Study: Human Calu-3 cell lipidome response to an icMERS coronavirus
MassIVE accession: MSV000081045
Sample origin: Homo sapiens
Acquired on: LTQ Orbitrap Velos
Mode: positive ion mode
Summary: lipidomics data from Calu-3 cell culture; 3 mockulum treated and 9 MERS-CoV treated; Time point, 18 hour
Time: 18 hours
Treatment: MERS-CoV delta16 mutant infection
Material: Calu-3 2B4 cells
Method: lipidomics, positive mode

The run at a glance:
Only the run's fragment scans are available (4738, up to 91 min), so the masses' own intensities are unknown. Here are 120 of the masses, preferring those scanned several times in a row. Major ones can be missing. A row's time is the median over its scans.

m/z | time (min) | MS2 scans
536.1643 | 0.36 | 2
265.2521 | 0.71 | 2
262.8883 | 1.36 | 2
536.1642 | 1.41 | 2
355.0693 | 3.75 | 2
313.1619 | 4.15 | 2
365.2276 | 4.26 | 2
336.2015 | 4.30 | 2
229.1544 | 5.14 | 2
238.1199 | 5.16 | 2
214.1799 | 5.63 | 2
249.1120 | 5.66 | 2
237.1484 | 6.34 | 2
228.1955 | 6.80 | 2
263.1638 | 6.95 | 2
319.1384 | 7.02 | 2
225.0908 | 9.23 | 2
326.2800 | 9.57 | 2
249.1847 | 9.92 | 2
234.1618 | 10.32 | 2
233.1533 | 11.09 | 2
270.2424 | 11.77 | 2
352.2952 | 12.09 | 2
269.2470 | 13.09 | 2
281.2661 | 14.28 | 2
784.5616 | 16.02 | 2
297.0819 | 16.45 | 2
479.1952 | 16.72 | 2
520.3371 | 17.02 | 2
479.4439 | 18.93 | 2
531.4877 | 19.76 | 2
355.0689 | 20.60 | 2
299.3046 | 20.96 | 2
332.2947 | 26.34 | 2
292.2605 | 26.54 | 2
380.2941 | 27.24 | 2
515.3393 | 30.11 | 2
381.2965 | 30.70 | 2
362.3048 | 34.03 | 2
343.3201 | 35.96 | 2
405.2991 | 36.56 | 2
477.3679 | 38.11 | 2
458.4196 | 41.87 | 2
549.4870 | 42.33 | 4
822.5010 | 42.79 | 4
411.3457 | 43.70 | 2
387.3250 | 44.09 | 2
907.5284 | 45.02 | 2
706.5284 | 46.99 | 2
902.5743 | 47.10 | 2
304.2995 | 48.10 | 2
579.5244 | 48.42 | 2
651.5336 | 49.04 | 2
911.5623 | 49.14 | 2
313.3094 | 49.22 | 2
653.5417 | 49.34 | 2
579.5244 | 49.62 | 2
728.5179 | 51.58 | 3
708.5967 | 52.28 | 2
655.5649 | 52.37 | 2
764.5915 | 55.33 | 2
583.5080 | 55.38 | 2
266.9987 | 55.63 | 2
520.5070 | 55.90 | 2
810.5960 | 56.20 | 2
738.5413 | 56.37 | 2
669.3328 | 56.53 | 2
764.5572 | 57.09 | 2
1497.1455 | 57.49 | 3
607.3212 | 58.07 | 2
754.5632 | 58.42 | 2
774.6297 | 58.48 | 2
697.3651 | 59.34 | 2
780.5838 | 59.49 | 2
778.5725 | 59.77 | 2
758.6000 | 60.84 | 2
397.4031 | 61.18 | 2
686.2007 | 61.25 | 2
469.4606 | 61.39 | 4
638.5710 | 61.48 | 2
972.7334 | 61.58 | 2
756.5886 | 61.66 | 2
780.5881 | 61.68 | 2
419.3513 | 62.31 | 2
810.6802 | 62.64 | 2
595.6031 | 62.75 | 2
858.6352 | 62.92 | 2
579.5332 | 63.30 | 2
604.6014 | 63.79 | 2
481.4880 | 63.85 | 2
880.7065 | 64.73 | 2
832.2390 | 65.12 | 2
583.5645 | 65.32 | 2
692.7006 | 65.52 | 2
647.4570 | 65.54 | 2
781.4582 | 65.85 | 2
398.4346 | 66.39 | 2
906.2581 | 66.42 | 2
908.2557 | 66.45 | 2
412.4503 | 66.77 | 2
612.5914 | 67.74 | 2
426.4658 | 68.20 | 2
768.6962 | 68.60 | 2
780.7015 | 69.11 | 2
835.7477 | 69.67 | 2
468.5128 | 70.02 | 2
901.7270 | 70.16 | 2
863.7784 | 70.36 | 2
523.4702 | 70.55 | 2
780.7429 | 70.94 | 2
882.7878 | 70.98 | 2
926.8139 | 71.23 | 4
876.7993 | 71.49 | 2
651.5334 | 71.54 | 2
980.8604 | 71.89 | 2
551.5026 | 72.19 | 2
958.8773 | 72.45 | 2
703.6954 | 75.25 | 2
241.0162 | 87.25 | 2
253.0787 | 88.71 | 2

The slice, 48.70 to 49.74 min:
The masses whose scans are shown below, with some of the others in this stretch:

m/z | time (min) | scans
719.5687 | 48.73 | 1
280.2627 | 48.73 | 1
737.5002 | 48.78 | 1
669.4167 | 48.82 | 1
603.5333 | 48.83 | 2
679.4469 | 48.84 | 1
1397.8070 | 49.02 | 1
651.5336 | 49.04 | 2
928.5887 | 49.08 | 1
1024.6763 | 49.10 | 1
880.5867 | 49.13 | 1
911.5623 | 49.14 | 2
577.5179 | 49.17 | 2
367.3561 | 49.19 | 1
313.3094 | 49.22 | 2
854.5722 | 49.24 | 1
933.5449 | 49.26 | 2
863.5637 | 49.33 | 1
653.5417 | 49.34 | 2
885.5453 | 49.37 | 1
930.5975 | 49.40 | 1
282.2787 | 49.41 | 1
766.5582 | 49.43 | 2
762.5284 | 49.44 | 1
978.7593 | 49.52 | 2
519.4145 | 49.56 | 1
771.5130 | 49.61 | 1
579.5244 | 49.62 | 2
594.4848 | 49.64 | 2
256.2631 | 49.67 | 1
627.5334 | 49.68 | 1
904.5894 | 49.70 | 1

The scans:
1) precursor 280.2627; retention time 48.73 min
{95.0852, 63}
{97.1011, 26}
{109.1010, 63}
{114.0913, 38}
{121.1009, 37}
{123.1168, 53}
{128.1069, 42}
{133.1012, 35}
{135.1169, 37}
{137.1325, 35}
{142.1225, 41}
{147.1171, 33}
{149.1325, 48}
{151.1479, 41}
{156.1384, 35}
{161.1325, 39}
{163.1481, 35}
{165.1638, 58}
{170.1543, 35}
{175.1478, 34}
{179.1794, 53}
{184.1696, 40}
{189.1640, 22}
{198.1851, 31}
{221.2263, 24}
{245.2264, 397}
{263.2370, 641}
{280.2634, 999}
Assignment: Composition C18H34NO+; not identified further. Class: Fatty Acyls.
Assigned peaks: 95.0852: C7H11+ (loss of C11H23NO); 97.1011: C7H13+ (loss of C11H21NO); 109.1010: C8H13+ (loss of C10H21NO); 114.0913: C6H12NO+ (loss of C12H22); 121.1009: C9H13+ (loss of C9H21NO); 123.1168: C9H15+ (loss of C9H19NO); 128.1069: C7H14NO+ (loss of C11H20); 133.1012: C10H13+; 135.1169: C10H15+ (loss of C8H19NO); 137.1325: C10H17+ (loss of C8H17NO); 142.1225: C8H16NO+ (loss of C10H18); 147.1171: C11H15+; 149.1325: C11H17+ (loss of C7H17NO); 151.1479: C11H19+ (loss of C7H15NO); 156.1384: C9H18NO+ (loss of C9H16); 163.1481: C12H19+ (loss of C6H15NO); 165.1638: C12H21+ (loss of C6H13NO); 170.1543: C10H20NO+ (loss of C8H14); 179.1794: C13H23+ (loss of C5H11NO); 184.1696: C11H22NO+ (loss of C7H12); 198.1851: C12H24NO+ (loss of C6H10); 245.2264: C18H29+ (loss of H2O + NH3); 263.2370: C18H31O+ (loss of NH3); 280.2634: precursor

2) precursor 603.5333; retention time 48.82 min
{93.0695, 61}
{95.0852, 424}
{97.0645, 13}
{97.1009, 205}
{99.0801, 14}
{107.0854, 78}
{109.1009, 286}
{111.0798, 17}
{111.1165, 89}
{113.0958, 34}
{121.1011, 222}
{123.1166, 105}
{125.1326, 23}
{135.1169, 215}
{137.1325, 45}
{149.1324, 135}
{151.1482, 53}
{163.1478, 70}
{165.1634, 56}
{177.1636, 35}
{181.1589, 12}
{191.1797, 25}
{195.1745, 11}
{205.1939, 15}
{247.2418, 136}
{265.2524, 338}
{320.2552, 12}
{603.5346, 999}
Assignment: C39H71O4+; most likely C39H72O5 as [M+H-H2O]+. No structure assigned. Class: Glycerolipids.
Assigned peaks: 93.0695: C7H9+; 95.0852: C7H11+; 97.1009: C7H13+; 107.0854: C8H11+; 109.1009: C8H13+; 111.0798: C7H11O+; 111.1165: C8H15+; 113.0958: C7H13O+; 121.1011: C9H13+; 123.1166: C9H15+; 125.1326: C9H17+; 135.1169: C10H15+; 137.1325: C10H17+; 149.1324: C11H17+; 151.1482: C11H19+; 163.1478: C12H19+; 165.1634: C12H21+; 177.1636: C13H21+; 191.1797: C14H23+; 247.2418: C18H31+; 265.2524: C18H33O+; 603.5346: precursor

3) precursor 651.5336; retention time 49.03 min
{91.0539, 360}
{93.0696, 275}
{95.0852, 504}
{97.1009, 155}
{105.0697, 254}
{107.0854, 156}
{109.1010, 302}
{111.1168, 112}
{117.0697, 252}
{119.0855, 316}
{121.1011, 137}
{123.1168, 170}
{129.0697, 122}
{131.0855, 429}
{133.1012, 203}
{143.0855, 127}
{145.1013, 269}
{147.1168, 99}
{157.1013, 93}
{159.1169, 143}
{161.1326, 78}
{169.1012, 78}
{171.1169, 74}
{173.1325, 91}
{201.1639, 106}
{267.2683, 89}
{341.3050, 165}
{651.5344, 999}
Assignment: C43H71O4+; most likely C43H72O5 as [M+H-H2O]+. No structure assigned. Class: Glycerolipids.
Assigned peaks: 91.0539: C7H7+; 93.0696: C7H9+; 95.0852: C7H11+; 97.1009: C7H13+; 105.0697: C8H9+; 107.0854: C8H11+; 109.1010: C8H13+; 111.1168: C8H15+; 117.0697: C9H9+; 119.0855: C9H11+; 121.1011: C9H13+; 123.1168: C9H15+; 129.0697: C10H9+; 131.0855: C10H11+; 133.1012: C10H13+; 143.0855: C11H11+; 145.1013: C11H13+; 147.1168: C11H15+; 157.1013: C12H13+; 159.1169: C12H15+; 161.1326: C12H17+; 169.1012: C13H13+; 171.1169: C13H15+; 173.1325: C13H17+; 201.1639: C15H21+; 267.2683: C18H35O+; 341.3050: C21H41O3+; 651.5344: precursor

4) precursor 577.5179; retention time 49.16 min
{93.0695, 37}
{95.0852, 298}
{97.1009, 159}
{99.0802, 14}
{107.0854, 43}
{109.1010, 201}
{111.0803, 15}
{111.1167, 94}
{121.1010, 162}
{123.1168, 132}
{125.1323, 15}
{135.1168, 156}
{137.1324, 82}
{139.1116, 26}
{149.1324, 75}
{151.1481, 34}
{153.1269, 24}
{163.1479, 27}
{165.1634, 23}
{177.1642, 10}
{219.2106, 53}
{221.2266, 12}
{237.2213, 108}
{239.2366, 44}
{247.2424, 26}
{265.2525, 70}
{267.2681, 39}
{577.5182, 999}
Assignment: Composition C37H69O4+; not identified further. Class: Glycerolipids.
Assigned peaks: 93.0695: C7H9+; 95.0852: C7H11+; 97.1009: C7H13+; 99.0802: C6H11O+; 107.0854: C8H11+; 109.1010: C8H13+; 111.0803: C7H11O+; 111.1167: C8H15+; 121.1010: C9H13+; 123.1168: C9H15+; 125.1323: C9H17+; 135.1168: C10H15+; 137.1324: C10H17+; 139.1116: C9H15O+; 149.1324: C11H17+; 151.1481: C11H19+; 153.1269: C10H17O+; 163.1479: C12H19+; 165.1634: C12H21+; 219.2106: C16H27+; 221.2266: C16H29+; 237.2213: C16H29O+; 239.2366: C16H31O+; 247.2424: C18H31+; 265.2525: C18H33O+; 267.2681: C18H35O+; 577.5182: precursor

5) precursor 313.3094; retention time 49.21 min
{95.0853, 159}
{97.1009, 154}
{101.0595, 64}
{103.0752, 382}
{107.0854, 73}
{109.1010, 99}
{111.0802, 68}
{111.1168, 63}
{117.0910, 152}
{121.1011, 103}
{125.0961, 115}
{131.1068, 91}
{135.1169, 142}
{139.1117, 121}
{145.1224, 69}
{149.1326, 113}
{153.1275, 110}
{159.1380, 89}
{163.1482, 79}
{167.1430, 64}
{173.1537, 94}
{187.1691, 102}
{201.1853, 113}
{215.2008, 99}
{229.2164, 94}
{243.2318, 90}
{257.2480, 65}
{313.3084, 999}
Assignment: Composition C20H41O2+; not identified further. Class: Fatty Acyls.
Assigned peaks: 95.0853: C7H11+; 97.1009: C7H13+; 101.0595: C5H9O2+; 103.0752: C5H11O2+; 107.0854: C8H11+; 109.1010: C8H13+; 111.0802: C7H11O+; 111.1168: C8H15+; 117.0910: C6H13O2+ (loss of C14H28); 121.1011: C9H13+; 125.0961: C8H13O+; 131.1068: C7H15O2+ (loss of C13H26); 135.1169: C10H15+; 139.1117: C9H15O+; 145.1224: C8H17O2+ (loss of C12H24); 149.1326: C11H17+; 153.1275: C10H17O+; 159.1380: C9H19O2+ (loss of C11H22); 163.1482: C12H19+; 167.1430: C11H19O+; 173.1537: C10H21O2+ (loss of C10H20); 187.1691: C11H23O2+ (loss of C9H18); 201.1853: C12H25O2+ (loss of C8H16); 215.2008: C13H27O2+ (loss of C7H14); 229.2164: C14H29O2+ (loss of C6H12); 243.2318: C15H31O2+ (loss of C5H10); 257.2480: C16H33O2+ (loss of C4H8); 313.3084: precursor

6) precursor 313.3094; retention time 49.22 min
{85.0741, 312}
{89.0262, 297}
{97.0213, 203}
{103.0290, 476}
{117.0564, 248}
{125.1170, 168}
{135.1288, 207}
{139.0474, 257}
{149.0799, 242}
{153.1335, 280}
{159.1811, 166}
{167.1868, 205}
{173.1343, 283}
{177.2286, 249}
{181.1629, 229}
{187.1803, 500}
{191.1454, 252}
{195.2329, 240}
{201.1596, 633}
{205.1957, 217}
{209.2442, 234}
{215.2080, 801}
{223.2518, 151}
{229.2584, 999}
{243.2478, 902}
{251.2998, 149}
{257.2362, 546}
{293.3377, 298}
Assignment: Tentative composition C20H41O2+. Some main peaks are unassigned, so the spectrum may be mixed.

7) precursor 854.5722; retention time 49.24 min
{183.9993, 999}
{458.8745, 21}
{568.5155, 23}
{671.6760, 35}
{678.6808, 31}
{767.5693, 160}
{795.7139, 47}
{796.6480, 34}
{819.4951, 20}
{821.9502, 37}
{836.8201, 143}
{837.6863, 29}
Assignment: Tentative composition C43H85NO13P+. A better scan would help confirm this.
Assigned peaks: 183.9993: C7H4O6+•

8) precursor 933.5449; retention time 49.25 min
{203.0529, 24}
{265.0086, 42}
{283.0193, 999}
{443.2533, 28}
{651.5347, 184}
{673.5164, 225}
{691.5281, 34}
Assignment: Lipid PI 40:6 (C49H83O13P, [M+Na]+); chains and positions are not fixed.
Assigned peaks: 265.0086: C6H11NaO8P+; 283.0193: C6H13NaO9P+

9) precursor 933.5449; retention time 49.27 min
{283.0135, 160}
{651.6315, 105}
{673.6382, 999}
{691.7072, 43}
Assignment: Tentative composition C49H83NaO13P+. Some main peaks are unassigned, so the spectrum may be mixed.

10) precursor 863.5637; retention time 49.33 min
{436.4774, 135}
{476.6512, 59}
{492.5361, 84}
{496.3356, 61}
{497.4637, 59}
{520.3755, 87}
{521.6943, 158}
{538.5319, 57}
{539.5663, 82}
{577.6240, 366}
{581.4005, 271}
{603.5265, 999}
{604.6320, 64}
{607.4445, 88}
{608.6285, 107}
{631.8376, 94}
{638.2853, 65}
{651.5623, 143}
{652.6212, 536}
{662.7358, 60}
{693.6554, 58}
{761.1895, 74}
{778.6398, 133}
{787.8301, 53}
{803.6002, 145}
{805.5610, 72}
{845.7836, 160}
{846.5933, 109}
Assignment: C45H84O13P+; most likely C45H83O13P as [M+H]+. No structure assigned.

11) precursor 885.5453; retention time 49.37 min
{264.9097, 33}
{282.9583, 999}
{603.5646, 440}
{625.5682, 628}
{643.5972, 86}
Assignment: Comes out with scan 10, and the two masses fit one molecule, C45H83O13P, as [M+H]+ there and [M+Na]+ here. That would make the ion C45H83NaO13P+.
Assigned peaks: 643.5972: C41H80NaO3+

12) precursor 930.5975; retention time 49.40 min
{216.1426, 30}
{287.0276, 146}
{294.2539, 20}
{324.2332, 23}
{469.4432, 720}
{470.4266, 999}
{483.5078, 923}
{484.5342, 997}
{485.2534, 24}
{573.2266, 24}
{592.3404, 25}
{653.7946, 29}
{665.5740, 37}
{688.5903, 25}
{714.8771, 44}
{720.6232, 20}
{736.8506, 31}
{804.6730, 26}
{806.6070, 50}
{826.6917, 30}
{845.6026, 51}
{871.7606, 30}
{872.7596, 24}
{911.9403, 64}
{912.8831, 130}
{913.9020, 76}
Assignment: Tentative composition C49H87NO13P+. What was isolated is the M+2 isotope of that ion.

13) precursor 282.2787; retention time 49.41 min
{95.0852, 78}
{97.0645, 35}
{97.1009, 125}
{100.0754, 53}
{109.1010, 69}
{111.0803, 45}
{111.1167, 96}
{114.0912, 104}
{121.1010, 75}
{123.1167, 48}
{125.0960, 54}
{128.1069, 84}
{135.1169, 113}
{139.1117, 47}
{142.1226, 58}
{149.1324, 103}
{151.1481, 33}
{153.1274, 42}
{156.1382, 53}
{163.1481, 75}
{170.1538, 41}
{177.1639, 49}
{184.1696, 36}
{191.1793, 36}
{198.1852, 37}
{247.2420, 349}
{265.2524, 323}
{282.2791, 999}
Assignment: C18H35NO, seen as [M+H]+: FA 18:1 amide. The chain is known only by its carbons and double bonds. (fatty acid amide).
Assigned peaks: 95.0852: C7H11+ (loss of C11H25NO); 97.0645: C6H9O+ (loss of C12H27N); 97.1009: C7H13+ (loss of C11H23NO); 100.0754: C5H10NO+ (loss of C13H26); 109.1010: C8H13+ (loss of C10H23NO); 111.0803: C7H11O+ (loss of C11H25N); 111.1167: C8H15+ (loss of C10H21NO); 114.0912: C6H12NO+ (loss of C12H24); 121.1010: C9H13+; 123.1167: C9H15+ (loss of C9H21NO); 125.0960: C8H13O+ (loss of C10H23N); 128.1069: C7H14NO+ (loss of C11H22); 135.1169: C10H15+; 139.1117: C9H15O+ (loss of C9H21N); 142.1226: C8H16NO+ (loss of C10H20); 149.1324: C11H17+; 151.1481: C11H19+ (loss of C7H17NO); 153.1274: C10H17O+ (loss of C8H19N); 156.1382: C9H18NO+ (loss of C9H18); 170.1538: C10H20NO+ (loss of C8H16); 184.1696: C11H22NO+ (loss of C7H14); 198.1852: C12H24NO+ (loss of C6H12); 247.2420: C18H31+ (loss of H2O + NH3); 265.2524: C18H33O+ (loss of NH3); 282.2791: precursor

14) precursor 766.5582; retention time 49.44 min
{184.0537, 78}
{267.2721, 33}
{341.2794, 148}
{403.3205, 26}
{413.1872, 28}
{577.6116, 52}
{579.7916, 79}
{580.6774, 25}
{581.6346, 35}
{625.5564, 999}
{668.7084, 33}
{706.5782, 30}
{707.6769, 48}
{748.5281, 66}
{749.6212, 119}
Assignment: Tentative composition C40H81NO10P+.

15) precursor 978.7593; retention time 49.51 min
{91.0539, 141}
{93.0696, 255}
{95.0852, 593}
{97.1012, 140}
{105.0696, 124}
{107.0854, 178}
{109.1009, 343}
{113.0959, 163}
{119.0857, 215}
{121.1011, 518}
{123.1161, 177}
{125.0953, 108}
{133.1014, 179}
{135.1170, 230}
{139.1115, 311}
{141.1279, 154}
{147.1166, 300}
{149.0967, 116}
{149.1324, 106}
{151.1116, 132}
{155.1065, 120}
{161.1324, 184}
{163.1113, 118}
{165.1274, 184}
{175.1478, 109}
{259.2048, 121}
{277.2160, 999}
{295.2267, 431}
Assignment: C57H104NO11+; most likely C57H100O11 as [M+NH4]+. No structure assigned. Class: Glycerolipids.
Assigned peaks: 91.0539: C7H7+; 93.0696: C7H9+; 95.0852: C7H11+; 97.1012: C7H13+; 105.0696: C8H9+; 107.0854: C8H11+; 109.1009: C8H13+; 113.0959: C7H13O+; 119.0857: C9H11+; 121.1011: C9H13+; 123.1161: C9H15+; 125.0953: C8H13O+; 133.1014: C10H13+; 135.1170: C10H15+; 139.1115: C9H15O+; 141.1279: C9H17O+; 147.1166: C11H15+; 149.0967: C10H13O+; 149.1324: C11H17+; 151.1116: C10H15O+; 155.1065: C9H15O2+; 161.1324: C12H17+; 163.1113: C11H15O+; 165.1274: C11H17O+; 175.1478: C13H19+; 259.2048: C18H27O+; 277.2160: C18H29O2+; 295.2267: C18H31O3+

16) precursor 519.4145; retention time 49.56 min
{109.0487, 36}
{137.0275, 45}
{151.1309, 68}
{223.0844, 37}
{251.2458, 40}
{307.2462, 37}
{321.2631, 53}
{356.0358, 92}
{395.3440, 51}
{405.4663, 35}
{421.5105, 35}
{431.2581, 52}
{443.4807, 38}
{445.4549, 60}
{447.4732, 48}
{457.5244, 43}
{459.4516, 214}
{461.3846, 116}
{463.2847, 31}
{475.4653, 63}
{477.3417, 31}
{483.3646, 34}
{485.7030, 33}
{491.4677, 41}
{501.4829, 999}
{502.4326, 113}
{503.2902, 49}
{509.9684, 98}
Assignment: Tentative composition C31H55N2O4+. A better scan would help confirm this. Some main peaks are unassigned, so the spectrum may be mixed.

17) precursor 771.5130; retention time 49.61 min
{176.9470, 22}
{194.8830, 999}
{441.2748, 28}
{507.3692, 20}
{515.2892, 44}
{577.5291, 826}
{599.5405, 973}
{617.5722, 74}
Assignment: Tentative composition C42H76O10P+. A better scan would help confirm this.

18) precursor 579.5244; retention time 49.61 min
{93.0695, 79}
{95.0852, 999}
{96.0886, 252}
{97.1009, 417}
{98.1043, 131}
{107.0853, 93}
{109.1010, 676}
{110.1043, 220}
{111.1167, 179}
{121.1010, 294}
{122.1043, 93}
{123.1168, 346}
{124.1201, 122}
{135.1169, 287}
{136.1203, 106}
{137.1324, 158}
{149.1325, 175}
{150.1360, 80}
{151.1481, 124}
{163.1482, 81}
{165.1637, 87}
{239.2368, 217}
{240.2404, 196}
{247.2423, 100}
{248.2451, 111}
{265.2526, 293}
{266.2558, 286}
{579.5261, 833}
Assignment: By mass alone: 165.1637 C12H21+, 163.1482 C12H19+, 151.1481 C11H19+, 149.1325 C11H17+, 137.1324 C10H17+, 135.1169 C10H15+, 123.1168 C9H15+, 121.1010 C9H13+, 111.1167 C8H15+, 109.1010 C8H13+, 107.0853 C8H11+, 97.1009 C7H13+, 95.0852 C7H11+, 93.0695 C7H9+. Tentative formulas, best first: C39H67N2O+ 0.08. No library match.

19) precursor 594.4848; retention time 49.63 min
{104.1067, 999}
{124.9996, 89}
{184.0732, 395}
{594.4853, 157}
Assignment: Composition C32H69NO6P+; not identified further. Class: Glycerophospholipids.
Assigned peaks: 104.1067: C5H14NO+; 124.9996: C2H6O4P+; 184.0732: C5H15NO4P+; 594.4853: precursor

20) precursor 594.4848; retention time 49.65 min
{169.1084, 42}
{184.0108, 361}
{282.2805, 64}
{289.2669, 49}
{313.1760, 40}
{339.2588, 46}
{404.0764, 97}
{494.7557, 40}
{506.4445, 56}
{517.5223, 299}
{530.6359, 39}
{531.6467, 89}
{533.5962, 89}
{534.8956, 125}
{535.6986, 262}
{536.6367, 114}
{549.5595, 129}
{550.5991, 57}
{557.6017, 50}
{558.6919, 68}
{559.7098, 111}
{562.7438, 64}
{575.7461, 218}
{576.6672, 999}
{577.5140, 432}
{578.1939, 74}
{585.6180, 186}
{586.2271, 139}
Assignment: Composition C32H69NO6P+; not identified further. A better scan would help confirm this. Some main peaks are unassigned, so the spectrum may be mixed.

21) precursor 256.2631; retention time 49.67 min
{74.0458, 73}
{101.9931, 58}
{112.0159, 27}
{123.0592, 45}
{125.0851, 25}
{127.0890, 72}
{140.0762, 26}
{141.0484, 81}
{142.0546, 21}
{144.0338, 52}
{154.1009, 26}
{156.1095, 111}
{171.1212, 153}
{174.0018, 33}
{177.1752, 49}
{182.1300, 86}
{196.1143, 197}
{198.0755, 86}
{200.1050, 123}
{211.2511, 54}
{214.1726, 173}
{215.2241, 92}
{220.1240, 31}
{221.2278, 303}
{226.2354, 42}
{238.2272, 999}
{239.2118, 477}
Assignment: Tentative composition C16H34NO+. A better scan would help confirm this.

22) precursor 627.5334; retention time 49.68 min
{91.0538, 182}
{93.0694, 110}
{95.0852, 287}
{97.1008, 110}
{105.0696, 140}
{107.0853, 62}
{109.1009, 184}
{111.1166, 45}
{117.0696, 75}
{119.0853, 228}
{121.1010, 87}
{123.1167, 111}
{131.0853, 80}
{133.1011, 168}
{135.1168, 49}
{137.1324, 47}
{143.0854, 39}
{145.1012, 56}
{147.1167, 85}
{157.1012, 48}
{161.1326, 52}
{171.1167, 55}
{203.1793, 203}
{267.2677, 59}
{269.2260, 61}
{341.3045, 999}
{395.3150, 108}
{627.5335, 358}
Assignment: Tentative composition C41H71O4+.
Assigned peaks: 91.0538: C7H7+; 93.0694: C7H9+; 95.0852: C7H11+; 97.1008: C7H13+; 105.0696: C8H9+; 107.0853: C8H11+; 109.1009: C8H13+; 111.1166: C8H15+; 117.0696: C9H9+; 119.0853: C9H11+; 121.1010: C9H13+; 123.1167: C9H15+; 131.0853: C10H11+; 133.1011: C10H13+; 135.1168: C10H15+; 137.1324: C10H17+; 145.1012: C11H13+; 147.1167: C11H15+; 157.1012: C12H13+; 161.1326: C12H17+; 171.1167: C13H15+; 203.1793: C15H23+; 267.2677: C18H35O+; 269.2260: C20H29+; 341.3045: C21H41O3+; 395.3150: C24H43O4+; 627.5335: precursor

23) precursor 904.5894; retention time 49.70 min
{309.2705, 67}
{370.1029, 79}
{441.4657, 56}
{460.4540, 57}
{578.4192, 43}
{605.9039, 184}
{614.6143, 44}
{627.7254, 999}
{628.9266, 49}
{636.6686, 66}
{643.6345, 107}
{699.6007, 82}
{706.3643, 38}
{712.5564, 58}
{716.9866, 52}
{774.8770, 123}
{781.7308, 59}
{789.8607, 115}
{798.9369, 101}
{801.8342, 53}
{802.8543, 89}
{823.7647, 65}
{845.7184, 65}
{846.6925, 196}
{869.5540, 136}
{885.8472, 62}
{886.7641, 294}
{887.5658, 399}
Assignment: Tentative composition C47H87NO13P+. Some main peaks are unassigned, so the spectrum may be mixed.

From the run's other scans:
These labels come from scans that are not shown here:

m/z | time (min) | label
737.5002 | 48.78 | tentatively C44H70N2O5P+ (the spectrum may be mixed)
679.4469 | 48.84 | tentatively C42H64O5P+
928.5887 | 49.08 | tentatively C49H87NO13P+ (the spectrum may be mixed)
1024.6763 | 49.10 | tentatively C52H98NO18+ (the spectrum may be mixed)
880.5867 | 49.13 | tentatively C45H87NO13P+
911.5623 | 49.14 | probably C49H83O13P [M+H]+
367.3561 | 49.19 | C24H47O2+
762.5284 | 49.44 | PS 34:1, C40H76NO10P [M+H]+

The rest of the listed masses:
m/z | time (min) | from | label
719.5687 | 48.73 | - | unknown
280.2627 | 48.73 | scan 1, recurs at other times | C18H34NO+ (perhaps background, or a peak's tail)
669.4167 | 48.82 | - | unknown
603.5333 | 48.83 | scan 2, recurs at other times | probably C39H72O5 [M+H-H2O]+ (perhaps background, or a peak's tail)
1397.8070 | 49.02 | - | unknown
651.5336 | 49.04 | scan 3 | probably C43H72O5 [M+H-H2O]+
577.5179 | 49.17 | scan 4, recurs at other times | C37H69O4+ (perhaps background, or a peak's tail)
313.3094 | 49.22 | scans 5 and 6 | C20H41O2+
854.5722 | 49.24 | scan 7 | tentatively C43H85NO13P+
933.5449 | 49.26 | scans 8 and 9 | PI 40:6, C49H83O13P [M+Na]+
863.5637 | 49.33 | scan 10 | probably C45H83O13P [M+H]+
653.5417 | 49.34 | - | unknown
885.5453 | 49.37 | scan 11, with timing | probably [M+Na]+ of the molecule that gives 863.5637 (C45H83O13P)
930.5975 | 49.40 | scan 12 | perhaps an isotope peak of C49H87NO13P+
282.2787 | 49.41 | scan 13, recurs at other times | putatively FA 18:1 amide, C18H35NO [M+H]+, usually a lab contaminant (perhaps background, or a peak's tail)
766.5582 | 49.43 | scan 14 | tentatively C40H81NO10P+
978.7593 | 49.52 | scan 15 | probably C57H100O11 [M+NH4]+
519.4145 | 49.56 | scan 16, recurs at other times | tentatively C31H55N2O4+ (the spectrum may be mixed) (perhaps background, or a peak's tail)
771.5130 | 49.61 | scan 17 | tentatively C42H76O10P+
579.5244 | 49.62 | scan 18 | unknown
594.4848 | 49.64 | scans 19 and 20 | C32H69NO6P+
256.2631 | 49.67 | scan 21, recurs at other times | tentatively C16H34NO+ (perhaps background, or a peak's tail)
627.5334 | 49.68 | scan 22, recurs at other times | tentatively C41H71O4+ (perhaps background, or a peak's tail)
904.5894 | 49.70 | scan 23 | tentatively C47H87NO13P+ (the spectrum may be mixed)

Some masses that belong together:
- At 49.33 min, 2 masses probably come from one molecule, C45H83O13P: 863.5637 [M+H]+ and 885.5453 [M+Na]+.